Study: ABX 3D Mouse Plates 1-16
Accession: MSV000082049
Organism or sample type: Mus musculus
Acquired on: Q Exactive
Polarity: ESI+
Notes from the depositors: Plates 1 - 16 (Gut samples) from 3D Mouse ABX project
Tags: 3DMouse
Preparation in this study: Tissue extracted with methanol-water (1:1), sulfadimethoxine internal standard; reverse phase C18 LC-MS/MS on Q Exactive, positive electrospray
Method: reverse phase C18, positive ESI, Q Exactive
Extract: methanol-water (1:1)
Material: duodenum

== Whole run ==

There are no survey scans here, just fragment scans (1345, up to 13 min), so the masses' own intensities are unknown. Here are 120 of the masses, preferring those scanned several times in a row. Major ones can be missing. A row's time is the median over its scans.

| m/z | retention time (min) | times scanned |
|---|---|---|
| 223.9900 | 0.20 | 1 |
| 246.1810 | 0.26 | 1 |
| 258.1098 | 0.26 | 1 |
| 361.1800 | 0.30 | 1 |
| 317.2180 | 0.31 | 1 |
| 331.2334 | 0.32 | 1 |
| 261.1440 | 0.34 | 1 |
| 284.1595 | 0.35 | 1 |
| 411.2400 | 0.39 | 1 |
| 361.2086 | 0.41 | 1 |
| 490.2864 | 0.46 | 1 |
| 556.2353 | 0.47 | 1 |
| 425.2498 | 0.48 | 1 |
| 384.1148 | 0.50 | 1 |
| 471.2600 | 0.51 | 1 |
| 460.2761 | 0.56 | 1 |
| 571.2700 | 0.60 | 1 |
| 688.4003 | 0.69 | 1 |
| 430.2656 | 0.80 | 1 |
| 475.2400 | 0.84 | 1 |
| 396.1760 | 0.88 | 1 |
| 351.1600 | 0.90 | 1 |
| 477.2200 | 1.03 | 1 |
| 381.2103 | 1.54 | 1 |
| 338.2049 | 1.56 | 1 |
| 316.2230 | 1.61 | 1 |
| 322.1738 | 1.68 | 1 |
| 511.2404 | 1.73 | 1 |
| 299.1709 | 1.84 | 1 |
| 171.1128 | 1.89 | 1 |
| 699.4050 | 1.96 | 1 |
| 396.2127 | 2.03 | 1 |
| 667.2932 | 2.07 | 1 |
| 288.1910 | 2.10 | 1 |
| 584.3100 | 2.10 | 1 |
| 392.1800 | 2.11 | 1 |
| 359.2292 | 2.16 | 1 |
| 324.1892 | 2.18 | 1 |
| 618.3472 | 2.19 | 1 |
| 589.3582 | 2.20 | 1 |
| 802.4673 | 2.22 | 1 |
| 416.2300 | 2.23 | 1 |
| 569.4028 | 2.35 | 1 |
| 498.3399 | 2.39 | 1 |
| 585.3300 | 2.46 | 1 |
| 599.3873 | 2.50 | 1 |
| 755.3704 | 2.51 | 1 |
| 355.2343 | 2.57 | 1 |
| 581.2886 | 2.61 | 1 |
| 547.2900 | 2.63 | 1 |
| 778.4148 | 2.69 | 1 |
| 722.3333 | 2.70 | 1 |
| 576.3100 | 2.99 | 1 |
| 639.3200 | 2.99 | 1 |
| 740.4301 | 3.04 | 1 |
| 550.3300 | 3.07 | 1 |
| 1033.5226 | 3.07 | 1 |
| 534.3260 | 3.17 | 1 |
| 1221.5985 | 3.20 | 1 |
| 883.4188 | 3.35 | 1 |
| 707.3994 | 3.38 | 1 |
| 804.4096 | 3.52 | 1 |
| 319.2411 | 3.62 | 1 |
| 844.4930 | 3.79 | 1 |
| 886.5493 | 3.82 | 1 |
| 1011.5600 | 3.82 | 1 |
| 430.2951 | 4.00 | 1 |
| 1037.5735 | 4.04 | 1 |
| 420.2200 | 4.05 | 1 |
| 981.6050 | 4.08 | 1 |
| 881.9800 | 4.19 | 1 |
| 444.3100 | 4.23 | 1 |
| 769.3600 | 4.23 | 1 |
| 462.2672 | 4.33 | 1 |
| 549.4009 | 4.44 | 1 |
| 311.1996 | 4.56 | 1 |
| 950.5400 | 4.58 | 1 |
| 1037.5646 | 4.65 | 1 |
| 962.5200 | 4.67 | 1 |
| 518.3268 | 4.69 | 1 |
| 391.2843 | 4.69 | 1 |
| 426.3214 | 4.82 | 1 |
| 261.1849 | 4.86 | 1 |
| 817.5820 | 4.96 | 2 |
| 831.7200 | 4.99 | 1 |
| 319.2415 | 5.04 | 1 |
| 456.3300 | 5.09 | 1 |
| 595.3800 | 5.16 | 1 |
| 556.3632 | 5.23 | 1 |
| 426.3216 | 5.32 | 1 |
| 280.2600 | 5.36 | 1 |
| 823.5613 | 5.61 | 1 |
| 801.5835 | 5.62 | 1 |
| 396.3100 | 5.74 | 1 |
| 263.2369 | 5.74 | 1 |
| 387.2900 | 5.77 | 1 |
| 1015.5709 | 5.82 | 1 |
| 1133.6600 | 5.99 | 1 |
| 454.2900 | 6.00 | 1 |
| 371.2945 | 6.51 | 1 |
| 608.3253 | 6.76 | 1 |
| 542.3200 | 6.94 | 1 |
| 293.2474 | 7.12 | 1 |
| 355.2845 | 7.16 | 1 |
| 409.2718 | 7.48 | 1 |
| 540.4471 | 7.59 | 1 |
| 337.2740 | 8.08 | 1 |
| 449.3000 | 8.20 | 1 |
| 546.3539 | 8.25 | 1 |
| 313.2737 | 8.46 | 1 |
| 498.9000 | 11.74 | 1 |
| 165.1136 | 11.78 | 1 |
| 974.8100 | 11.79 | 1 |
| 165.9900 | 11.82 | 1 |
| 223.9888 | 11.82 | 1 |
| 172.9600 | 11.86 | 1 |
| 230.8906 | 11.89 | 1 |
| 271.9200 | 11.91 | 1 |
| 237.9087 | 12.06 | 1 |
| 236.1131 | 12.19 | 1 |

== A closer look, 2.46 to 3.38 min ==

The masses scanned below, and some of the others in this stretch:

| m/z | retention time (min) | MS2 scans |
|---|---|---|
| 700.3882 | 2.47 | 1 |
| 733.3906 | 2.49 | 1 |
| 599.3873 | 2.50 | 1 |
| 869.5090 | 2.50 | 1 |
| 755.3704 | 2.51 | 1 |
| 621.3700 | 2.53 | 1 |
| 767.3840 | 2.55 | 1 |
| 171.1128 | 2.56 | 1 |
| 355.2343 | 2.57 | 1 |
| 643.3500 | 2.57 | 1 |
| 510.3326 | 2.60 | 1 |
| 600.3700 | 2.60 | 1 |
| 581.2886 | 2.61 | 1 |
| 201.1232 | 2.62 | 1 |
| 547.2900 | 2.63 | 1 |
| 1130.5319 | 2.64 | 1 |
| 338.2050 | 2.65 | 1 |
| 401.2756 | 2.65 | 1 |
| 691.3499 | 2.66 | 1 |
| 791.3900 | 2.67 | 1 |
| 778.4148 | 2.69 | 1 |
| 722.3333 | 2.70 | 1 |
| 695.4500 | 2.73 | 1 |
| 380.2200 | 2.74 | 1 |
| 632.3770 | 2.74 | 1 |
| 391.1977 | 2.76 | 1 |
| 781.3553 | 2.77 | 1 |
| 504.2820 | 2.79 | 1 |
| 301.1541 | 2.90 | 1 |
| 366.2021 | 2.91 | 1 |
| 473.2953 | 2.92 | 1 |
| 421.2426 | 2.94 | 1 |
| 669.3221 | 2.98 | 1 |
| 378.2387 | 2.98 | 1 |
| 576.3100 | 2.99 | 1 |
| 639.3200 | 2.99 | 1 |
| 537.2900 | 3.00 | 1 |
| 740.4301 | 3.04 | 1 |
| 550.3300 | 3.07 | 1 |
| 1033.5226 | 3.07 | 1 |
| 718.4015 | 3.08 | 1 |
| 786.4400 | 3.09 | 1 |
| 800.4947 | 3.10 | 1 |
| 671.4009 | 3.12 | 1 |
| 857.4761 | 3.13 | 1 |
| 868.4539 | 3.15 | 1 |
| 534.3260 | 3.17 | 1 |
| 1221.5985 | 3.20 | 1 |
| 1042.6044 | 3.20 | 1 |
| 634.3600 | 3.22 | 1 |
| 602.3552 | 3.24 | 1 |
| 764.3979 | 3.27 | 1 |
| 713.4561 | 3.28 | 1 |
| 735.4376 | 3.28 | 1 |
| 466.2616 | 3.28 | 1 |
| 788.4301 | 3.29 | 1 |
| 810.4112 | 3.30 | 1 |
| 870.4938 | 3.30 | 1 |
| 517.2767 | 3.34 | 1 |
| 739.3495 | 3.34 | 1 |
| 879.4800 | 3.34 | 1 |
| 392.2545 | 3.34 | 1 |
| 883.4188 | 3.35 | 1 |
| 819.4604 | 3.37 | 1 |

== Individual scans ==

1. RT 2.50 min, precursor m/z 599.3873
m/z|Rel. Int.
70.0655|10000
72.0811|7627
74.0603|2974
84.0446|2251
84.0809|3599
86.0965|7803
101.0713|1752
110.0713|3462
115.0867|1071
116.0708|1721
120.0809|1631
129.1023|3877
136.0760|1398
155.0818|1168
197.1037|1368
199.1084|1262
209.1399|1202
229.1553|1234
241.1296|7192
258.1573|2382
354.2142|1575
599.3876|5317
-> C27H51N8O7+; most likely C27H50N8O7 as [M+H]+. No structure assigned. Class: Polypeptides.
Peak formulas, by exact mass: 70.0655 = C4H8N+; 72.0811 = C4H10N+; 74.0603 = C3H8NO+; 84.0446 = C4H6NO+; 84.0809 = C5H10N+; 86.0965 = C5H12N+; 101.0713 = C4H9N2O+; 110.0713 = C5H8N3+; 115.0867 = C5H11N2O+; 116.0708 = C5H10NO2+; 120.0809 = C8H10N+; 136.0760 = C8H10NO+; 155.0818 = C7H11N2O2+; 197.1037 = C8H13N4O2+; 199.1084 = C9H15N2O3+; 209.1399 = C10H17N4O+; 229.1553 = C11H21N2O3+; 241.1296 = C10H17N4O3+; 354.2142 = C16H28N5O4+; 599.3876 = C27H51N8O7+ (precursor)

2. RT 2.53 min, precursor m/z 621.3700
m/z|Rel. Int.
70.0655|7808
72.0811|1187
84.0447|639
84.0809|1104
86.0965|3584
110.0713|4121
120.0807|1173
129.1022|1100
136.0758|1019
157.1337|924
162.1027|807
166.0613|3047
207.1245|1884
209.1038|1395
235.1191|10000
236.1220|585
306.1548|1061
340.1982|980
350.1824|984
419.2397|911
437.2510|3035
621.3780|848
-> Comes out with scan 1, and together they fit one molecule, C27H50N8O7, as [M+H]+ there and [M+Na]+ here. Going by this scan only: C29H49N8O7+; most likely C29H48N8O7 as [M+H]+. No structure assigned. Class: Polypeptides.
Peak formulas, by exact mass: 70.0655 = C4H8N+; 72.0811 = C4H10N+; 84.0447 = C4H6NO+; 84.0809 = C5H10N+; 86.0965 = C5H12N+; 110.0713 = C5H8N3+; 120.0807 = C8H10N+; 136.0758 = C8H10NO+; 157.1337 = C8H17N2O+; 162.1027 = C9H12N3+; 166.0613 = C7H8N3O2+; 207.1245 = C10H15N4O+; 209.1038 = C9H13N4O2+; 235.1191 = C11H15N4O2+; 306.1548 = C13H24NO7+; 340.1982 = C15H26N5O4+; 350.1824 = C16H24N5O4+; 419.2397 = C20H31N6O4+; 437.2510 = C20H33N6O5+; 621.3780 = C29H49N8O7+ (precursor)

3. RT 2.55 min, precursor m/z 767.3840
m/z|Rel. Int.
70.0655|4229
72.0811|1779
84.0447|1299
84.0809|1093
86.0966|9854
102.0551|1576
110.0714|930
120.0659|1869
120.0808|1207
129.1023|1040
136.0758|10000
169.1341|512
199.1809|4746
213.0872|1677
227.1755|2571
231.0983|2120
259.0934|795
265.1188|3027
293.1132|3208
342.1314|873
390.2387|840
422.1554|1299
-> By mass alone: 169.1341 C9H17N2O+, 136.0758 C8H10NO+, 120.0808 C8H10N+, 120.0659 C4H10NO3+, 110.0714 C5H8N3+, 102.0551 C4H8NO2+, 86.0966 C5H12N+, 84.0809 C5H10N+, 84.0447 C4H6NO+, 72.0811 C4H10N+, 70.0655 C4H8N+. Possible markers: 136.0758 (tyrosine immonium), 86.0966 (leucine or isoleucine immonium), 70.0655 (proline immonium).

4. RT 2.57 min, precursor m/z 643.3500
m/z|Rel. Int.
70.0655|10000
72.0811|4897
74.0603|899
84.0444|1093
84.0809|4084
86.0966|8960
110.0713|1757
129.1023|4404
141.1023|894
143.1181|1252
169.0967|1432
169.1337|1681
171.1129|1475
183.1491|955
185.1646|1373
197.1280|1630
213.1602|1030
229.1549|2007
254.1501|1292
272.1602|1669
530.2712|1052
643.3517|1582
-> Elutes with scan 1, and together they fit one molecule, C27H50N8O7, as [M+H]+ there and [M+2Na-H]+ here. Going by this scan only: By mass alone: 171.1129 C8H15N2O2+, 169.1337 C9H17N2O+, 143.1181 C7H15N2O+, 141.1023 C7H13N2O+, 110.0713 C5H8N3+, 86.0966 C5H12N+, 84.0809 C5H10N+, 84.0444 C4H6NO+, 74.0603 C3H8NO+, 72.0811 C4H10N+, 70.0655 C4H8N+. Possible markers: 110.0713 (histidine immonium), 86.0966 (leucine or isoleucine immonium), 84.0809 (lysine or pipecolate immonium).

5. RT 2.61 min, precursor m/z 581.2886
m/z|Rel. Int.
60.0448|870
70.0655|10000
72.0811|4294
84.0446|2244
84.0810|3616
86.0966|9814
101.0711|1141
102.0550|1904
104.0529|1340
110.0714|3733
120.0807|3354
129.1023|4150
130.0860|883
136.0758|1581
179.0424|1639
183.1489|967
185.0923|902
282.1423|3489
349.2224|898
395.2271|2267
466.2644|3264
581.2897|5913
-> Best ion formula, uncertain: C24H42N6NaO9+. Another ion of the same compound would help confirm this.
Peak formulas, by exact mass: 60.0448 = C2H6NO+; 70.0655 = C4H8N+; 72.0811 = C4H10N+; 84.0446 = C4H6NO+; 84.0810 = C5H10N+; 86.0966 = C5H12N+; 101.0711 = C4H9N2O+; 102.0550 = C4H8NO2+; 110.0714 = C5H8N3+; 120.0807 = C8H10N+; 130.0860 = C6H12NO2+; 136.0758 = C8H10NO+; 179.0424 = C6H8N2NaO3+; 183.1489 = C10H19N2O+; 185.0923 = C8H13N2O3+; 282.1423 = C11H21N3NaO4+; 581.2897 = C24H42N6NaO9+ (precursor)

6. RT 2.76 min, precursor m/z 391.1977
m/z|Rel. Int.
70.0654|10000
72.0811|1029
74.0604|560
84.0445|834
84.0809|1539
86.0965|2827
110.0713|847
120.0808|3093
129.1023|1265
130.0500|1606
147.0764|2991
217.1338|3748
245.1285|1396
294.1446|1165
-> Likely Pro-Phe-Gln, NC(=O)CCC(NC(=O)C(Cc1ccccc1)NC(=O)C1CCCN1)C(=O)O or a close isomer (C19H26N4O5, [M+H]+).
Peak formulas, by exact mass: 70.0654 = C4H8N+; 72.0811 = C4H10N+; 74.0604 = C3H8NO+; 84.0445 = C4H6NO+; 84.0809 = C5H10N+; 86.0965 = C5H12N+; 110.0713 = C5H8N3+; 120.0808 = C8H10N+; 130.0500 = C5H8NO3+; 147.0764 = C5H11N2O3+; 217.1338 = C13H17N2O+; 245.1285 = C14H17N2O2+; 294.1446 = C14H20N3O4+ (C5H7NO lost)

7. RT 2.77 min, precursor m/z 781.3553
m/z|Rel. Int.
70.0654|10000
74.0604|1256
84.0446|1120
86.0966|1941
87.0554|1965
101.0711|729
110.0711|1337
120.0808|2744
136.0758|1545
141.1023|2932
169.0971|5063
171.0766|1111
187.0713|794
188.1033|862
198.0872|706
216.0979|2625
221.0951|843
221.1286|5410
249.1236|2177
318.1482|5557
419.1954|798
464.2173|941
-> C34H53N8O11S+; most likely C34H52N8O11S as [M+H]+. No structure assigned.
Peak formulas, by exact mass: 70.0654 = C4H8N+; 74.0604 = C3H8NO+; 84.0446 = C4H6NO+; 86.0966 = C5H12N+; 87.0554 = C3H7N2O+; 101.0711 = C4H9N2O+; 110.0711 = C5H8N3+; 120.0808 = C8H10N+; 136.0758 = C8H10NO+; 141.1023 = C7H13N2O+; 171.0766 = C7H11N2O3+; 187.0713 = C7H11N2O4+; 188.1033 = C7H14N3O3+; 198.0872 = C8H12N3O3+; 216.0979 = C8H14N3O4+; 221.0951 = C8H17N2O3S+

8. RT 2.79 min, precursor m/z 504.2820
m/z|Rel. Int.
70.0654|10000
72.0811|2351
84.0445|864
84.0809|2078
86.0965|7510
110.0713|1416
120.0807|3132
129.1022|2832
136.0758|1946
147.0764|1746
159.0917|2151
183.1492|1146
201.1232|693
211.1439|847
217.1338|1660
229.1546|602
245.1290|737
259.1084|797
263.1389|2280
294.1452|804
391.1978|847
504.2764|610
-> C25H38N5O6+; most likely C25H37N5O6 as [M+H]+. No structure assigned. Class: Polypeptides.
Candidates for C25H37N5O6 [M+H]+, with the chance of each: CC(C)CC(N)C(=O)N1CCCC1C(=O)NC(Cc1ccccc1)C(=O)NC(CCC(N)=O)C(=O)O (in silico) 0.17; CCC(C)C(N)C(=O)N1CCCC1C(=O)NC(Cc1ccccc1)C(=O)NC(CCC(N)=O)C(=O)O (in silico) 0.04; other 0.79
Peak formulas, by exact mass: 70.0654 = C4H8N+; 72.0811 = C4H10N+; 84.0445 = C4H6NO+; 84.0809 = C5H10N+; 86.0965 = C5H12N+; 110.0713 = C5H8N3+; 120.0807 = C8H10N+; 136.0758 = C8H10NO+; 147.0764 = C5H11N2O3+; 159.0917 = C10H11N2+; 183.1492 = C10H19N2O+; 201.1232 = C9H17N2O3+; 211.1439 = C11H19N2O2+; 217.1338 = C13H17N2O+; 229.1546 = C11H21N2O3+; 245.1290 = C14H17N2O2+; 259.1084 = C14H15N2O3+; 263.1389 = C14H19N2O3+; 294.1452 = C14H20N3O4+; 391.1978 = C19H27N4O5+; 504.2764 = C25H38N5O6+ (precursor)

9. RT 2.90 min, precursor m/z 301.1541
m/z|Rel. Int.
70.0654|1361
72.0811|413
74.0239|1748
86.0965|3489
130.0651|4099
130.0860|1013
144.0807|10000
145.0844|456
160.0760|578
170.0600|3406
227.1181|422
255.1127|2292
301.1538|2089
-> The ion is C17H21N2O3+.
Peak formulas, by exact mass: 70.0654 = C4H8N+; 72.0811 = C4H10N+; 74.0239 = C2H4NO2+; 86.0965 = C5H12N+; 130.0651 = C9H8N+; 130.0860 = C6H12NO2+; 144.0807 = C10H10N+; 160.0760 = C10H10NO+; 170.0600 = C11H8NO+; 227.1181 = C14H15N2O+ (C3H6O2 lost); 255.1127 = C15H15N2O2+ (C2H6O lost); 301.1538 = C17H21N2O3+ (precursor)

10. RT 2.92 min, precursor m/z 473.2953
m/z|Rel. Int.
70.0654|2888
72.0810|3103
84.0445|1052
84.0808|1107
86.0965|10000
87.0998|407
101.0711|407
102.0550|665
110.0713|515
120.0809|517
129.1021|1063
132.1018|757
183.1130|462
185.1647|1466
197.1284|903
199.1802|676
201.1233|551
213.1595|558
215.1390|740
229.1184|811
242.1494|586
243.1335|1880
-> The ion is C22H41N4O7+.
Peak formulas, by exact mass: 70.0654 = C4H8N+; 72.0810 = C4H10N+; 84.0445 = C4H6NO+; 84.0808 = C5H10N+; 86.0965 = C5H12N+; 101.0711 = C4H9N2O+; 102.0550 = C4H8NO2+; 110.0713 = C5H8N3+; 120.0809 = C8H10N+; 132.1018 = C6H14NO2+; 183.1130 = C9H15N2O2+; 185.1647 = C10H21N2O+; 197.1284 = C10H17N2O2+; 199.1802 = C11H23N2O+; 201.1233 = C9H17N2O3+; 213.1595 = C11H21N2O2+; 215.1390 = C10H19N2O3+; 229.1184 = C10H17N2O4+; 242.1494 = C11H20N3O3+; 243.1335 = C11H19N2O4+

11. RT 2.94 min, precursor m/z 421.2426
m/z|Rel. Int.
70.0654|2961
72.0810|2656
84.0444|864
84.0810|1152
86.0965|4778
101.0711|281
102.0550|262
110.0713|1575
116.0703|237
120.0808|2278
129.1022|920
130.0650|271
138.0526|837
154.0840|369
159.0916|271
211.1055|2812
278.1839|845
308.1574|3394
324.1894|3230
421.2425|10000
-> C19H34N4NaO5+; most likely C19H34N4O5 as [M+Na]+. No structure assigned.
Candidates for C19H34N4O5 [M+Na]+, with the chance of each: Ile-Gly-Leu-Pro, CCC(C)C(N)C(=O)NCC(=O)NC(CC(C)C)C(=O)N1CCCC1C(=O)O 0.07; CCC(C)C(N)C(=O)NCC(=O)NC(C(=O)N1CCCC1C(=O)O)C(C)CC (in silico) 0.06; CCC(C)C(NC(=O)CNC(=O)C(N)CC(C)C)C(=O)N1CCCC1C(=O)O (in silico) 0.03; other 0.84
Peak formulas, by exact mass: 70.0654 = C4H8N+; 72.0810 = C4H10N+; 84.0444 = C4H6NO+; 84.0810 = C5H10N+; 86.0965 = C5H12N+; 101.0711 = C4H9N2O+; 102.0550 = C4H8NO2+; 110.0713 = C5H8N3+; 116.0703 = C5H10NO2+; 120.0808 = C8H10N+; 130.0650 = C9H8N+; 138.0526 = C5H9NNaO2+; 154.0840 = C6H13NNaO2+; 159.0916 = C10H11N2+; 211.1055 = C8H16N2NaO3+; 278.1839 = C13H25N3NaO2+; 308.1574 = C13H23N3NaO4+; 324.1894 = C14H27N3NaO4+ (C5H7NO lost); 421.2425 = C19H34N4NaO5+ (precursor)

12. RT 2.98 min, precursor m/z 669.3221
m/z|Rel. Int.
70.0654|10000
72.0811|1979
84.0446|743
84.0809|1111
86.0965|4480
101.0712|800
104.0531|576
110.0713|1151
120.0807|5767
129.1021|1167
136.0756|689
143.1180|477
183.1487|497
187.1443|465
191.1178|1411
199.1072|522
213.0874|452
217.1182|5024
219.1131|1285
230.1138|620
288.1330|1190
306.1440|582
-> The ion is C33H45N6O9+. Class: Carboxylic acids and derivatives.
Peak formulas, by exact mass: 70.0654 = C4H8N+; 72.0811 = C4H10N+; 84.0446 = C4H6NO+; 84.0809 = C5H10N+; 86.0965 = C5H12N+; 101.0712 = C4H9N2O+; 110.0713 = C5H8N3+; 120.0807 = C8H10N+; 136.0756 = C8H10NO+; 143.1180 = C7H15N2O+; 183.1487 = C10H19N2O+; 187.1443 = C9H19N2O2+; 191.1178 = C11H15N2O+; 199.1072 = C9H15N2O3+; 213.0874 = C9H13N2O4+; 217.1182 = C9H17N2O4+; 219.1131 = C12H15N2O2+; 230.1138 = C9H16N3O4+

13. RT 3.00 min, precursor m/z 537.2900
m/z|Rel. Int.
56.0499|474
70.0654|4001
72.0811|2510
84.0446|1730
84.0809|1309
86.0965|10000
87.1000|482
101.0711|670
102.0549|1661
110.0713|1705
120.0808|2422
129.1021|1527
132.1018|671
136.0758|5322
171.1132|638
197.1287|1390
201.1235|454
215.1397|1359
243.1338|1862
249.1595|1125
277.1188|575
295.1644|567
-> C26H41N4O8+; most likely C26H40N4O8 as [M+H]+. No structure assigned.
Peak formulas, by exact mass: 56.0499 = C3H6N+; 70.0654 = C4H8N+; 72.0811 = C4H10N+; 84.0446 = C4H6NO+; 84.0809 = C5H10N+; 86.0965 = C5H12N+; 101.0711 = C4H9N2O+; 102.0549 = C4H8NO2+; 110.0713 = C5H8N3+; 120.0808 = C8H10N+; 132.1018 = C6H14NO2+; 136.0758 = C8H10NO+; 171.1132 = C8H15N2O2+; 197.1287 = C10H17N2O2+; 201.1235 = C9H17N2O3+; 215.1397 = C10H19N2O3+; 243.1338 = C11H19N2O4+; 249.1595 = C14H21N2O2+; 277.1188 = C14H17N2O4+; 295.1644 = C15H23N2O4+

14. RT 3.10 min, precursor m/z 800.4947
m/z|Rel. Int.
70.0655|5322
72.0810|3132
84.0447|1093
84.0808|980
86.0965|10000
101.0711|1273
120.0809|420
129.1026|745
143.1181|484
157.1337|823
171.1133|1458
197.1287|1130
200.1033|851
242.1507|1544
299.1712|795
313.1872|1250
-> By mass alone: 171.1133 C8H15N2O2+, 157.1337 C8H17N2O+, 101.0711 C4H9N2O+, 86.0965 C5H12N+, 84.0808 C5H10N+, 84.0447 C4H6NO+, 72.0810 C4H10N+, 70.0655 C4H8N+. Possible markers: 86.0965 (leucine or isoleucine immonium), 70.0655 (proline immonium).

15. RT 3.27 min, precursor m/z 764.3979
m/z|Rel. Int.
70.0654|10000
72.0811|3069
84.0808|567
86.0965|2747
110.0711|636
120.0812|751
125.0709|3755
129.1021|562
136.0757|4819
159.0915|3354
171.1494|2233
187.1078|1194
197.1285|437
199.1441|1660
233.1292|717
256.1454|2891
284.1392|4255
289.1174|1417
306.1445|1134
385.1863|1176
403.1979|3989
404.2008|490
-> Likely CC(C)C(N)C(=O)NC(C(=O)NC(Cc1ccc(O)cc1)C(=O)N1CCCC1C(=O)NC(Cc1c[nH]c2ccccc12)C(=O)NC(C(=O)O)C(C)O)C(C)C or a close isomer (C39H53N7O9, [M+H]+). Class: Polypeptides.
Peak formulas, by exact mass: 70.0654 = C4H8N+; 72.0811 = C4H10N+; 84.0808 = C5H10N+; 86.0965 = C5H12N+; 110.0711 = C5H8N3+; 120.0812 = C8H10N+; 125.0709 = C6H9N2O+; 136.0757 = C8H10NO+; 159.0915 = C10H11N2+; 171.1494 = C9H19N2O+; 187.1078 = C8H15N2O3+; 197.1285 = C10H17N2O2+; 199.1441 = C10H19N2O2+; 233.1292 = C13H17N2O2+; 256.1454 = C15H18N3O+; 284.1392 = C16H18N3O2+; 306.1445 = C15H20N3O4+

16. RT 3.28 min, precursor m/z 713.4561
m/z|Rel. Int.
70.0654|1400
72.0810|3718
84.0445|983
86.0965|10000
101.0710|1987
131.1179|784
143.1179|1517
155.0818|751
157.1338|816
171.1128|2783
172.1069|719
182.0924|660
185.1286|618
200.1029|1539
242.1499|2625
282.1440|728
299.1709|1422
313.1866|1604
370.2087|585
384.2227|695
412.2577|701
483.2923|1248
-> Best ion formula, uncertain: C33H61N8O9+.
Peak formulas, by exact mass: 70.0654 = C4H8N+; 72.0810 = C4H10N+; 84.0445 = C4H6NO+; 86.0965 = C5H12N+; 101.0710 = C4H9N2O+; 131.1179 = C6H15N2O+; 143.1179 = C7H15N2O+; 155.0818 = C7H11N2O2+; 157.1338 = C8H17N2O+; 171.1128 = C8H15N2O2+; 182.0924 = C8H12N3O2+; 185.1286 = C9H17N2O2+; 200.1029 = C8H14N3O3+; 242.1499 = C11H20N3O3+; 483.2923 = C22H39N6O6+

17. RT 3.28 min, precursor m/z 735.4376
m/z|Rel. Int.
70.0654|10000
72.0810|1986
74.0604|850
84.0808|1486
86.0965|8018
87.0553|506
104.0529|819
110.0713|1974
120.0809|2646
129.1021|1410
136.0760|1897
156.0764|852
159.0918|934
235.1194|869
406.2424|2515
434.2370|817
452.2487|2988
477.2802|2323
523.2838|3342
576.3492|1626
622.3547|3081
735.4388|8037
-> By mass alone: 159.0918 C10H11N2+, 156.0764 C6H10N3O2+, 136.0760 C8H10NO+, 120.0809 C8H10N+, 110.0713 C5H8N3+, 87.0553 C3H7N2O+, 86.0965 C5H12N+, 84.0808 C5H10N+, 74.0604 C3H8NO+, 72.0810 C4H10N+, 70.0654 C4H8N+. Possible markers: 136.0760 (tyrosine immonium), 120.0809 (phenylalanine immonium), 110.0713 (histidine immonium).

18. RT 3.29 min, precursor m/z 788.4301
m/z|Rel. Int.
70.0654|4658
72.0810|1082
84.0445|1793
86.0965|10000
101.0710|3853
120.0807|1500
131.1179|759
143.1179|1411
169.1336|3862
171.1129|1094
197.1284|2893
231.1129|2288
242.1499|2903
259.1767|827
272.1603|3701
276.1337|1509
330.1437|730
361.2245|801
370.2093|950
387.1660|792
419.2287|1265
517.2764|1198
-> C37H58N9O10+; most likely C37H57N9O10 as [M+H]+. No structure assigned. Class: Polypeptides.
Peak formulas, by exact mass: 70.0654 = C4H8N+; 72.0810 = C4H10N+; 84.0445 = C4H6NO+; 86.0965 = C5H12N+; 101.0710 = C4H9N2O+; 120.0807 = C8H10N+; 131.1179 = C6H15N2O+; 143.1179 = C7H15N2O+; 169.1336 = C9H17N2O+; 171.1129 = C8H15N2O2+; 197.1284 = C10H17N2O2+; 231.1129 = C13H15N2O2+; 242.1499 = C11H20N3O3+; 259.1767 = C11H23N4O3+; 272.1603 = C12H22N3O4+; 276.1337 = C14H18N3O3+; 361.2245 = C19H29N4O3+

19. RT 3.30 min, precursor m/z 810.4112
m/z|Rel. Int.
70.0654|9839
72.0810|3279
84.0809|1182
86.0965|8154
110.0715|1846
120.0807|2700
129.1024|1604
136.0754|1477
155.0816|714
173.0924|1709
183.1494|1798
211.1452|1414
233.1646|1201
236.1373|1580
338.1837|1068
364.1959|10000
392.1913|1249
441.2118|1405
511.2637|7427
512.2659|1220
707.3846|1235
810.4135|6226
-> Appears at about the same time as scan 18, and the two masses fit one molecule, C37H57N9O10, as [M+H]+ there and [M+Na]+ here. That would make the ion C37H57N9NaO10+.
Peak formulas, by exact mass: 70.0654 = C4H8N+; 72.0810 = C4H10N+; 84.0809 = C5H10N+; 86.0965 = C5H12N+; 110.0715 = C5H8N3+; 120.0807 = C8H10N+; 136.0754 = C8H10NO+; 155.0816 = C7H11N2O2+; 173.0924 = C7H13N2O3+; 183.1494 = C10H19N2O+; 233.1646 = C14H21N2O+; 707.3846 = C34H52N8NaO7+; 810.4135 = C37H57N9NaO10+ (precursor)

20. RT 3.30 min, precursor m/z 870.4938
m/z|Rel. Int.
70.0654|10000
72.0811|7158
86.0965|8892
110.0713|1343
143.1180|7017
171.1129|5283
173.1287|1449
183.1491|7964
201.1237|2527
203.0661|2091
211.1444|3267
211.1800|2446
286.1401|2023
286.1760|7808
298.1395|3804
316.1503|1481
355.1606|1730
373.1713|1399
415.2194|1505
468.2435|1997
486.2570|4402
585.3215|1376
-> By mass alone: 173.1287 C8H17N2O2+, 171.1129 C8H15N2O2+, 143.1180 C7H15N2O+, 110.0713 C5H8N3+, 86.0965 C5H12N+, 72.0811 C4H10N+, 70.0654 C4H8N+. Possible markers: 86.0965 (leucine or isoleucine immonium), 70.0654 (proline immonium).

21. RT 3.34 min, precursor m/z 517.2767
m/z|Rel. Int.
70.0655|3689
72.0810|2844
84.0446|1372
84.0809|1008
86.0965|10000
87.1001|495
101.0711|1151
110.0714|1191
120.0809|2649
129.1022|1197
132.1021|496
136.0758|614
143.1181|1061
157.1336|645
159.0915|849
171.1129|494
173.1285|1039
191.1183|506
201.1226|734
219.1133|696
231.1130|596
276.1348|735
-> By mass alone: 173.1285 C8H17N2O2+, 159.0915 C10H11N2+, 157.1336 C8H17N2O+, 143.1181 C7H15N2O+, 136.0758 C8H10NO+, 120.0809 C8H10N+, 110.0714 C5H8N3+, 101.0711 C4H9N2O+, 86.0965 C5H12N+, 84.0809 C5H10N+, 84.0446 C4H6NO+, 72.0810 C4H10N+, 70.0655 C4H8N+. Possible markers: 120.0809 (phenylalanine immonium), 86.0965 (leucine or isoleucine immonium), 70.0655 (proline immonium). Tentative formulas, best first: C25H37N6O6+, score 0.12.

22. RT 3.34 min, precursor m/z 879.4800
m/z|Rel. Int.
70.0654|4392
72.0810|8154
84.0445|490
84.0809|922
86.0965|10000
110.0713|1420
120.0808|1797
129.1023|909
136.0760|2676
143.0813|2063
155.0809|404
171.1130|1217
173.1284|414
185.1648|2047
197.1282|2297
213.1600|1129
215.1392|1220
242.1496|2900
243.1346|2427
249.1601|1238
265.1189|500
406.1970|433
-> Best ion formula, uncertain: C41H67N8O13+.
Peak formulas, by exact mass: 70.0654 = C4H8N+; 72.0810 = C4H10N+; 84.0445 = C4H6NO+; 84.0809 = C5H10N+; 86.0965 = C5H12N+; 110.0713 = C5H8N3+; 120.0808 = C8H10N+; 136.0760 = C8H10NO+; 143.0813 = C6H11N2O2+; 155.0809 = C7H11N2O2+; 171.1130 = C8H15N2O2+; 173.1284 = C8H17N2O2+; 185.1648 = C10H21N2O+; 197.1282 = C10H17N2O2+; 213.1600 = C11H21N2O2+; 215.1392 = C10H19N2O3+; 242.1496 = C11H20N3O3+; 249.1601 = C14H21N2O2+; 406.1970 = C20H28N3O6+

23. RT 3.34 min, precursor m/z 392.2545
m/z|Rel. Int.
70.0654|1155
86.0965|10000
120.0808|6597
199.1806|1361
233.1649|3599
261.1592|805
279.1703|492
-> C21H34N3O4+; most likely C21H33N3O4 as [M+H]+. No structure assigned.
Candidates for C21H33N3O4 [M+H]+, with the chance of each: Ile-Phe-Ile, CCC(C)C(N)C(=O)NC(Cc1ccccc1)C(=O)NC(C(=O)O)C(C)CC 0.09; Leu-Phe-Ile, CCC(C)C(NC(=O)C(Cc1ccccc1)NC(=O)C(N)CC(C)C)C(=O)O 0.07; Leu-Phe-Leu, CC(C)CC(N)C(=O)NC(Cc1ccccc1)C(=O)NC(CC(C)C)C(=O)O 0.05; Ile-Phe-Leu, CCC(C)C(N)C(=O)NC(Cc1ccccc1)C(=O)NC(CC(C)C)C(=O)O 0.03; other 0.76
Peak formulas, by exact mass: 70.0654 = C4H8N+; 86.0965 = C5H12N+; 120.0808 = C8H10N+; 199.1806 = C11H23N2O+; 233.1649 = C14H21N2O+; 261.1592 = C15H21N2O2+; 279.1703 = C15H23N2O3+

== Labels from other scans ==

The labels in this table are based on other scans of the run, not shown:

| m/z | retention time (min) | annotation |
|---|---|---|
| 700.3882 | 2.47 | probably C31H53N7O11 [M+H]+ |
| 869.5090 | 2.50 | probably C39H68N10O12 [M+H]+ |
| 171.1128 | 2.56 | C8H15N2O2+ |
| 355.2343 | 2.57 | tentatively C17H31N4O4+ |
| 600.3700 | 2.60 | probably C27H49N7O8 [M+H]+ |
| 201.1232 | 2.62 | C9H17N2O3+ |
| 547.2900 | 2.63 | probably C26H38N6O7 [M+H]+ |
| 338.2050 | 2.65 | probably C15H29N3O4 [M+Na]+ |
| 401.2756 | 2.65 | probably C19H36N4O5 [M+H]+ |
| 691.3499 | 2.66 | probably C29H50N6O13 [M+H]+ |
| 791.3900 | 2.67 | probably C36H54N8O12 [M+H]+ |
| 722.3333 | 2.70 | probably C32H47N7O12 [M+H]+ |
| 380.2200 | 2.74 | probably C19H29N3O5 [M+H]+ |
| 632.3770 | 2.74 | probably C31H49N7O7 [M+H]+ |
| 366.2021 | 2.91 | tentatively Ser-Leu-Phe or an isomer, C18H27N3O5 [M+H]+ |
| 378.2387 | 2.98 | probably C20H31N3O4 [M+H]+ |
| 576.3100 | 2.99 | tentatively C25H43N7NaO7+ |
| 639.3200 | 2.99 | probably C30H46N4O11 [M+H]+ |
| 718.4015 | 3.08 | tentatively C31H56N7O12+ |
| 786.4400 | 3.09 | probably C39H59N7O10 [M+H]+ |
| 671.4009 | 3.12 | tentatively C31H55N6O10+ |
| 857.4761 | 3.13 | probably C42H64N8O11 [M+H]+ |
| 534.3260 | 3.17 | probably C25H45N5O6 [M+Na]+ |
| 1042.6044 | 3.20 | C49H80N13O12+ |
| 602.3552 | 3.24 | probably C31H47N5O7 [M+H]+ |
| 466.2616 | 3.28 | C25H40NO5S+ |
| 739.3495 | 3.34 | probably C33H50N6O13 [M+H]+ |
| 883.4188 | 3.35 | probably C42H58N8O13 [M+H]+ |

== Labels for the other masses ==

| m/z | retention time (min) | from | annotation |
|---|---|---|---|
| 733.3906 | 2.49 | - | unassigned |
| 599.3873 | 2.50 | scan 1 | probably C27H50N8O7 [M+H]+ |
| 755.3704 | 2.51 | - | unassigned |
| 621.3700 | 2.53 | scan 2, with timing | probably C29H48N8O7 [M+H]+, though it may just be [M+Na]+ of the molecule that gives 599.3873 (C27H50N8O7) |
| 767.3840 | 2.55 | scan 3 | unassigned |
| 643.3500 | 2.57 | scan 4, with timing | probably [M+2Na-H]+ of the molecule that gives 599.3873 (C27H50N8O7) |
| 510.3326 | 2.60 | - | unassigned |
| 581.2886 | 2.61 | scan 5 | tentatively C24H42N6NaO9+ |
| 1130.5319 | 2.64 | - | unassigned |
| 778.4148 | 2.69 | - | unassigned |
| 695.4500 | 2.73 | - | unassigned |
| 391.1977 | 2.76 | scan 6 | likely Pro-Phe-Gln or an isomer, C19H26N4O5 [M+H]+ |
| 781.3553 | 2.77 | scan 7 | probably C34H52N8O11S [M+H]+ |
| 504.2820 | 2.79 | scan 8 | probably C25H37N5O6 [M+H]+ |
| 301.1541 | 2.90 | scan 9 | C17H21N2O3+ |
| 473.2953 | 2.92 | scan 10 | C22H41N4O7+ |
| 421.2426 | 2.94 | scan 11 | probably C19H34N4O5 [M+Na]+ |
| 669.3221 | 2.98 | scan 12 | C33H45N6O9+ |
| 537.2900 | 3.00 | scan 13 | probably C26H40N4O8 [M+H]+ |
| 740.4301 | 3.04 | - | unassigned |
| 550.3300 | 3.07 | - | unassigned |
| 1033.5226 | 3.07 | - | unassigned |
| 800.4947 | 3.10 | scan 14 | unassigned |
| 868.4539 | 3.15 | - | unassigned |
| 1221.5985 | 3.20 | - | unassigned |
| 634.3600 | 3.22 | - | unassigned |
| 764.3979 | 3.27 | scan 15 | likely CC(C)C(N)C(=O)NC(C(=O)NC(Cc1ccc(O)cc1)C(=O)N1CCCC1C(=O)NC(Cc1c[nH]c2ccccc12)C(=O)NC(C(=O)O)C(C)O)C(C)C or an isomer, C39H53N7O9 [M+H]+ |
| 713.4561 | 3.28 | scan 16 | tentatively C33H61N8O9+ |
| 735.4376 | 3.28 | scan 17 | unassigned |
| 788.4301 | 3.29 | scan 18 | probably C37H57N9O10 [M+H]+ |
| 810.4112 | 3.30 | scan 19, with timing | probably [M+Na]+ of the molecule that gives 788.4301 (C37H57N9O10) |
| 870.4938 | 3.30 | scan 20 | unassigned |
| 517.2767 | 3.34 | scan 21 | unassigned |
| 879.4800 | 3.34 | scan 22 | tentatively C41H67N8O13+ |
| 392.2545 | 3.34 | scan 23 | probably C21H33N3O4 [M+H]+ |
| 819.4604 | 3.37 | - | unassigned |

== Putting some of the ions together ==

- At 2.50 min, 2 masses probably come from one molecule, C27H50N8O7: 599.3873 [M+H]+ and 643.3500 [M+2Na-H]+.
- At 3.29 min, 2 masses probably come from one molecule, C37H57N9O10: 788.4301 [M+H]+ and 810.4112 [M+Na]+.